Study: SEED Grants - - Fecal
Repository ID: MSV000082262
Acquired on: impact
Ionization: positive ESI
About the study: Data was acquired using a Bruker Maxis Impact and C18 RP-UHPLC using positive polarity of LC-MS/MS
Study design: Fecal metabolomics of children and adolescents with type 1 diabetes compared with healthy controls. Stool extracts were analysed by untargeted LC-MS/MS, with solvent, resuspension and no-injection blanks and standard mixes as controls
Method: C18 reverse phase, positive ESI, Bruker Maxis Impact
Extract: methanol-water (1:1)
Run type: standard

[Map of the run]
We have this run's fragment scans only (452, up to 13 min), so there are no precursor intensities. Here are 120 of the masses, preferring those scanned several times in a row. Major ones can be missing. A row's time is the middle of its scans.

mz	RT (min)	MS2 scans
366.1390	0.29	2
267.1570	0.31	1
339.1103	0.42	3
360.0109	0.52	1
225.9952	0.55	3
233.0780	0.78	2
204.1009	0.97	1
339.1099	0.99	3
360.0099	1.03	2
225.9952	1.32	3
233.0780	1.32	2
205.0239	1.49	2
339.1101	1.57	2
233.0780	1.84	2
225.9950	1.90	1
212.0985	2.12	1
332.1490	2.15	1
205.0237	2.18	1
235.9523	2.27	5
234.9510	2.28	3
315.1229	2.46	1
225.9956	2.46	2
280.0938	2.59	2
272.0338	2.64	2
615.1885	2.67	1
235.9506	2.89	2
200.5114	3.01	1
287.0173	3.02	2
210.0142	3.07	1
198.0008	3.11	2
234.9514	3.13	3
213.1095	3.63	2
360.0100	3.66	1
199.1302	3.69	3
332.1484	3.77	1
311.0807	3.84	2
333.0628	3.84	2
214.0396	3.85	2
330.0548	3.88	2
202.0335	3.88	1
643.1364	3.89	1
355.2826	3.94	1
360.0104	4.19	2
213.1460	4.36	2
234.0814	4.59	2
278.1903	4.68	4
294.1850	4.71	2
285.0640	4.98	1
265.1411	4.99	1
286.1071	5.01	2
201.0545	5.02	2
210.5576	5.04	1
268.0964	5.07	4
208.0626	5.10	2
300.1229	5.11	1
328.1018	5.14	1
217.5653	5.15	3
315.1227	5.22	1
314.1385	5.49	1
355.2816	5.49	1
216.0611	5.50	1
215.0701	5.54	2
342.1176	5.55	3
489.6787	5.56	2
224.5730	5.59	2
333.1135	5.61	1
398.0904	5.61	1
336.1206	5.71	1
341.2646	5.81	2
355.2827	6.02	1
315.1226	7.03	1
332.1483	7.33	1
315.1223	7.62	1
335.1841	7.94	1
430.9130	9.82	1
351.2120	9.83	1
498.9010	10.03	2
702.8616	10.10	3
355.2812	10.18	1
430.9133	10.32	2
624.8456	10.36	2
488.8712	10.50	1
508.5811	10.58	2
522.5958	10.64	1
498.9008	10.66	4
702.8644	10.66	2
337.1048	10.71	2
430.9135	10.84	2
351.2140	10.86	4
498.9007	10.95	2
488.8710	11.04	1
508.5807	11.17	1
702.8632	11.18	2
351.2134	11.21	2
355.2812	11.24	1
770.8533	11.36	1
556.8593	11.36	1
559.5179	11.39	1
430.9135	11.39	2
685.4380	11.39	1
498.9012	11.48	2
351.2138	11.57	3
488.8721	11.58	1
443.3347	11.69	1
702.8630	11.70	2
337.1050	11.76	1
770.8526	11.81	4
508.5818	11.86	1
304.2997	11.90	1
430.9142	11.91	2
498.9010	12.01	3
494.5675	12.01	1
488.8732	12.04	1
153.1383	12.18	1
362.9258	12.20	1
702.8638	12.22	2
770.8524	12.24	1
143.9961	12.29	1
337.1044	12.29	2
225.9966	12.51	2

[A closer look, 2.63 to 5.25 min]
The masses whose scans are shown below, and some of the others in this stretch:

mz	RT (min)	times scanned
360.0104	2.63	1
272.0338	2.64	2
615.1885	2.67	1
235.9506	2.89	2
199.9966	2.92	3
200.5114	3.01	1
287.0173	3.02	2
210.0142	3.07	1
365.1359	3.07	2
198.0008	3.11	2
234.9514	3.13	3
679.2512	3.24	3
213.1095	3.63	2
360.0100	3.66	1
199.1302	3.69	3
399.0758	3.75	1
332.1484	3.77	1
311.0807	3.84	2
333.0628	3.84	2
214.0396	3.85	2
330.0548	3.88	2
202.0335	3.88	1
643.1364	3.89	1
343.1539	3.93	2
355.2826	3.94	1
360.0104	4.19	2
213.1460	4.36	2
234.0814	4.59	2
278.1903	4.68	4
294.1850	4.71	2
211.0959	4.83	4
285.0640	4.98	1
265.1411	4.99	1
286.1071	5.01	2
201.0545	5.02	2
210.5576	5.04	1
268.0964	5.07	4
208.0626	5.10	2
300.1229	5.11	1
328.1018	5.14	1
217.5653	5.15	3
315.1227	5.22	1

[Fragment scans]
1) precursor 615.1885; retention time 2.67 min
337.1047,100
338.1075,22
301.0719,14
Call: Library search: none. Ranked ion formulas (unconfirmed): C27H35O16+ 0.16; C34H31O11+ 0.13.

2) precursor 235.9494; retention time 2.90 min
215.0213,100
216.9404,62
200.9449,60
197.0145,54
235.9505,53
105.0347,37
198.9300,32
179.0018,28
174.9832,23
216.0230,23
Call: Likely inorganic or metal-containing ion. This scan alone may not settle the call. (p = 0.78)

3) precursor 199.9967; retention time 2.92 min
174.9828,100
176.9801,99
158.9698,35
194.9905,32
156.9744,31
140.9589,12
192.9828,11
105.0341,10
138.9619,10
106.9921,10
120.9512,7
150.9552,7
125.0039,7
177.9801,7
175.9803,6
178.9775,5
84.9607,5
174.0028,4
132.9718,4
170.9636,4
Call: Likely inorganic or metal-containing ion. (p = 0.80)

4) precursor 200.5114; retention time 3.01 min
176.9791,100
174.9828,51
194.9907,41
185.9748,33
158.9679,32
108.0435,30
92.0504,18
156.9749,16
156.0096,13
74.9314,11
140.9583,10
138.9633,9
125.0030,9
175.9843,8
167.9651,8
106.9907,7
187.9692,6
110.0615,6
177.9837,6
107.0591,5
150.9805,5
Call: Likely inorganic or metal-containing ion. (p = 0.80)

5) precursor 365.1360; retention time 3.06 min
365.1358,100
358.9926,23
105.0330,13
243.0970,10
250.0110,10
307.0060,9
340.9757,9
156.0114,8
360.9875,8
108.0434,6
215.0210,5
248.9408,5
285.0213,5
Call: Ion formula probably C20H22NaO5+. This ion alone may not settle the call.

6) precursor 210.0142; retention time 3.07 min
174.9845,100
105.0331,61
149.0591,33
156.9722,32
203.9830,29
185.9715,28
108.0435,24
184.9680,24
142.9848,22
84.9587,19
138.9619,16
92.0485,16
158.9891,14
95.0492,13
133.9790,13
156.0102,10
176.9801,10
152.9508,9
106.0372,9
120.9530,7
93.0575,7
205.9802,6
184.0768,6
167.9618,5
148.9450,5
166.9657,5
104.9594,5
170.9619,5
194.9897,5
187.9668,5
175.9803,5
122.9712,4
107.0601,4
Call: Likely inorganic or metal-containing ion. (p = 0.80)

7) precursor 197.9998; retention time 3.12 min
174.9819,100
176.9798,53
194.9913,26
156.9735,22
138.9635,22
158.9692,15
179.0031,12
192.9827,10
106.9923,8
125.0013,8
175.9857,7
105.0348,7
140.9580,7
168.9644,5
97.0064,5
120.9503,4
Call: Likely inorganic or metal-containing ion. (p = 0.80)

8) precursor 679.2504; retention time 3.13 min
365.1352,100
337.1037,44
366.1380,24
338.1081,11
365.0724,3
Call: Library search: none. Ranked ion formulas (unconfirmed): C29H43O18+ 0.13.

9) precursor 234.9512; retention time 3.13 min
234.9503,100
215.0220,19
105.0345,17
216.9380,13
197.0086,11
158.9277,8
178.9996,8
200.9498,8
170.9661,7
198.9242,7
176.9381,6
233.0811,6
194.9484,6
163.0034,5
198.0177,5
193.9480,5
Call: Likely inorganic or metal-containing ion. This scan alone may not settle the call. (p = 0.78)

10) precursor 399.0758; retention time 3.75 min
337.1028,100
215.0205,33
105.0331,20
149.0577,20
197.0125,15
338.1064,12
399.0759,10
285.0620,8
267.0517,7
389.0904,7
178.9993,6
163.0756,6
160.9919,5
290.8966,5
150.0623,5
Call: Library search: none. Ranked ion formulas (unconfirmed): C18H15N4O5S+ 0.11.

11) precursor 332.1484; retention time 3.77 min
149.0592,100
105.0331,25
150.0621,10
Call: Likely Diethylene glycol dibenzoate, O=C(OCCOCCOC(=O)c1ccccc1)c1ccccc1 or a close isomer (C18H18O5, [M+NH4]+). (p = 0.89). Likely class: Benzene and substituted derivatives.
Candidates for C18H18O5 [M+NH4]+, with the chance of each:
- Diethylene glycol dibenzoate, O=C(OCCOCCOC(=O)c1ccccc1)c1ccccc1, p=49%
- something else, p=51%
Annotated peaks:
- 149.0592 C9H9O2+
- 105.0331 C7H5O+

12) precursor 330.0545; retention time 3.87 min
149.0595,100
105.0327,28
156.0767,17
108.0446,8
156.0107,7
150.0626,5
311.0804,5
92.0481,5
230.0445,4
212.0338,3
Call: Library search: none. Ranked ion formulas (unconfirmed): C15H12N3O4S+ 0.68. Top candidate: [M+H]+ of C15H11N3O4S. Assuming C15H12N3O4S+: assigned product ions: 156.0107 C6H6NO2S+, 149.0595 C9H9O2+, 108.0446 C6H6NO+, 105.0327 C7H5O+, 92.0481 C6H6N+.

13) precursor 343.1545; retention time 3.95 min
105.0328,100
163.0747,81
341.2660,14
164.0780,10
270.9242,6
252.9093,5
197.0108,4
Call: Likely Di(propylene glycol) dibenzoate, CC(COCC(C)OC(=O)c1ccccc1)OC(=O)c1ccccc1 or a close isomer (C20H22O5, [M+H]+). (p = 0.82). Likely class: Benzene and substituted derivatives.
Candidates for C20H22O5 [M+H]+, with the chance of each:
- Di(propylene glycol) dibenzoate, CC(COCC(C)OC(=O)c1ccccc1)OC(=O)c1ccccc1, p=46%
- 2-(2-benzoyloxypropoxy)propyl benzoate, CC(COC(=O)c1ccccc1)OCC(C)OC(=O)c1ccccc1, p=11%
- 3-(3-benzoyloxypropoxy)propyl benzoate, O=C(OCCCOCCCOC(=O)c1ccccc1)c1ccccc1, p=10%
- 2-(1-benzoyloxypropan-2-yloxy)propyl benzoate, CC(COC(=O)c1ccccc1)OC(C)COC(=O)c1ccccc1, p=9%
- something else, p=24%
Annotated peaks:
- 163.0747 C10H11O2+
- 105.0328 C7H5O+

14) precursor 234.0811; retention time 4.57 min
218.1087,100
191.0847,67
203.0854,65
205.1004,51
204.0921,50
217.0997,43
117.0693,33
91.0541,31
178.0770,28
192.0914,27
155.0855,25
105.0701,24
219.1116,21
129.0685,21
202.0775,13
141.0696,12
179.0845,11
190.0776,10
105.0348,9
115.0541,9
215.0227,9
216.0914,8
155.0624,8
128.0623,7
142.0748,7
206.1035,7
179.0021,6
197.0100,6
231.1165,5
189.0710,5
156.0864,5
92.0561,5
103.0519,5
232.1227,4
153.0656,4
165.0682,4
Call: Probably not a sample metabolite as such: calcium adduct ion, CaC11H16NO2+. (p = 0.62)

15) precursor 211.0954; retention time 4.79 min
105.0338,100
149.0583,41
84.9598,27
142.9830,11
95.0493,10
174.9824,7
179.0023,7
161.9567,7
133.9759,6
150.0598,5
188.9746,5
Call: Likely 2-(2-Hydroxyethoxy)ethyl benzoate, O=C(OCCOCCO)c1ccccc1 (C11H14O4, [M+H]+). (p = 0.71). Likely class: Benzene and substituted derivatives.
Candidates for C11H14O4 [M+H]+, with the chance of each:
- 2-(2-Hydroxyethoxy)ethyl benzoate, O=C(OCCOCCO)c1ccccc1, p=71%
- something else, p=29%
Annotated peaks:
- 149.0583 C9H9O2+ (piece *CCOC(=O)c1ccccc1)
- 105.0338 C7H5O+ benzoyl
- 95.0493 C6H7O+

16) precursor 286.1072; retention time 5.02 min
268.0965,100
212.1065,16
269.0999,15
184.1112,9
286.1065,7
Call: Likely Coumarin 343, O=C(O)c1cc2cc3c4c(c2oc1=O)CCCN4CCC3 (C16H15NO4, [M+H]+). (p = 0.82). Likely class: Coumarins and derivatives.
Candidates for C16H15NO4 [M+H]+, with the chance of each:
- Coumarin 343, O=C(O)c1cc2cc3c4c(c2oc1=O)CCCN4CCC3, p=82%
- something else, p=18%
Annotated peaks:
- 286.1065 C16H16NO4+ precursor
- 268.0965 C16H14NO3+ (loss of H2O)
- 212.1065 C14H14NO+ (loss of C2H2O3)
- 184.1112 C13H14N+

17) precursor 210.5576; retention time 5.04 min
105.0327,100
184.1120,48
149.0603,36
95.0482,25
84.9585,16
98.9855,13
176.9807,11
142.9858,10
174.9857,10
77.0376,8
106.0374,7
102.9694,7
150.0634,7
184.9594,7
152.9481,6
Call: Likely inorganic or metal-containing ion. This scan alone may not settle the call. (p = 0.77)

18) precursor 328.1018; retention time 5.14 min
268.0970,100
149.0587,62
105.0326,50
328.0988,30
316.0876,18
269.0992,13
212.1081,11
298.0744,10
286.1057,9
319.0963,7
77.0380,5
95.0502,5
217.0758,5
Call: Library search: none. Ranked ion formulas (unconfirmed): C18H18NO3S+ 0.48.

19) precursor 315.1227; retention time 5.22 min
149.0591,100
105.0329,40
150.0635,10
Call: Likely Diethylene glycol dibenzoate, O=C(OCCOCCOC(=O)c1ccccc1)c1ccccc1 or a close isomer (C18H18O5, [M+H]+). (p = 0.89).
Candidates for C18H18O5 [M+H]+, with the chance of each:
- Diethylene glycol dibenzoate, O=C(OCCOCCOC(=O)c1ccccc1)c1ccccc1, p=42%
- something else, p=58%
Annotated peaks:
- 149.0591 C9H9O2+
- 105.0329 C7H5O+

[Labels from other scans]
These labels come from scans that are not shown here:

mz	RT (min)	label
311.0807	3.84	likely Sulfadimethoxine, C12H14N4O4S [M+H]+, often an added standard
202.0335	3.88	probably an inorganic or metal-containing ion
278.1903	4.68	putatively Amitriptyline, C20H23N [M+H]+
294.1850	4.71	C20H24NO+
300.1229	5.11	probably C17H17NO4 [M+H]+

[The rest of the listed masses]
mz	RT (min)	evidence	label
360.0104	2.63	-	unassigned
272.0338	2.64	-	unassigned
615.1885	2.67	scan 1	unassigned
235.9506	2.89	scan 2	probably an inorganic or metal-containing ion
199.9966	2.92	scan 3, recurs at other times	probably an inorganic or metal-containing ion (perhaps background, or a peak's tail)
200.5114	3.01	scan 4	probably an inorganic or metal-containing ion
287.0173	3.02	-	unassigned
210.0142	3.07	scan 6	probably an inorganic or metal-containing ion
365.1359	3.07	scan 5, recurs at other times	tentatively C20H22NaO5+ (perhaps background, or a peak's tail)
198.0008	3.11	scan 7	probably an inorganic or metal-containing ion
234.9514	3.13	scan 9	probably an inorganic or metal-containing ion
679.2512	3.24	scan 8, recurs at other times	unassigned (perhaps background, or a peak's tail)
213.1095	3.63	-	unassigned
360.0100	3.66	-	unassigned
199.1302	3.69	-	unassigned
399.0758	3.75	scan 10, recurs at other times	unassigned (perhaps background, or a peak's tail)
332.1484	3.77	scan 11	likely Diethylene glycol dibenzoate or an isomer, C18H18O5 [M+NH4]+, usually a lab contaminant
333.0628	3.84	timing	probably [M+Na]+ of the molecule that gives 311.0807 (likely Sulfadimethoxine), often an added standard
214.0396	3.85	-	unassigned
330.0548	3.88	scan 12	unassigned
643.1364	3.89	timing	probably [2M+Na]+ of the molecule that gives 311.0807 (likely Sulfadimethoxine), often an added standard
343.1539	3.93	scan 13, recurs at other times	likely Di(propylene glycol) dibenzoate or an isomer, C20H22O5 [M+H]+, usually a lab contaminant (perhaps background, or a peak's tail)
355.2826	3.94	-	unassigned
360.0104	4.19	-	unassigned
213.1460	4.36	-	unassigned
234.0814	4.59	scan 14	probably a calcium adduct ion
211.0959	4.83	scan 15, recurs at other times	likely 2-(2-Hydroxyethoxy)ethyl benzoate, C11H14O4 [M+H]+, usually a lab contaminant (perhaps background, or a peak's tail)
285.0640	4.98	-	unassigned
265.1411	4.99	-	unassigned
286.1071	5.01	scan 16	likely Coumarin 343, C16H15NO4 [M+H]+, usually a lab contaminant
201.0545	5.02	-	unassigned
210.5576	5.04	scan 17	probably an inorganic or metal-containing ion
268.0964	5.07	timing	probably [M+H-H2O]+ of the molecule that gives 286.1071 (likely Coumarin 343), usually a lab contaminant
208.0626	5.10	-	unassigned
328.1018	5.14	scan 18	unassigned
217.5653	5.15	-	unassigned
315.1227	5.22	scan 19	likely Diethylene glycol dibenzoate or an isomer, C18H18O5 [M+H]+, usually a lab contaminant

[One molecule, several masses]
- At 3.84 min, 3 masses probably come from one molecule, likely Sulfadimethoxine (C12H14N4O4S), often an added standard: 311.0807 [M+H]+, 333.0628 [M+Na]+ and 643.1364 [2M+Na]+.
- At 5.01 min, 2 masses probably come from one molecule, likely Coumarin 343 (C16H15NO4), usually a lab contaminant: 286.1071 [M+H]+ and 268.0964 [M+H-H2O]+.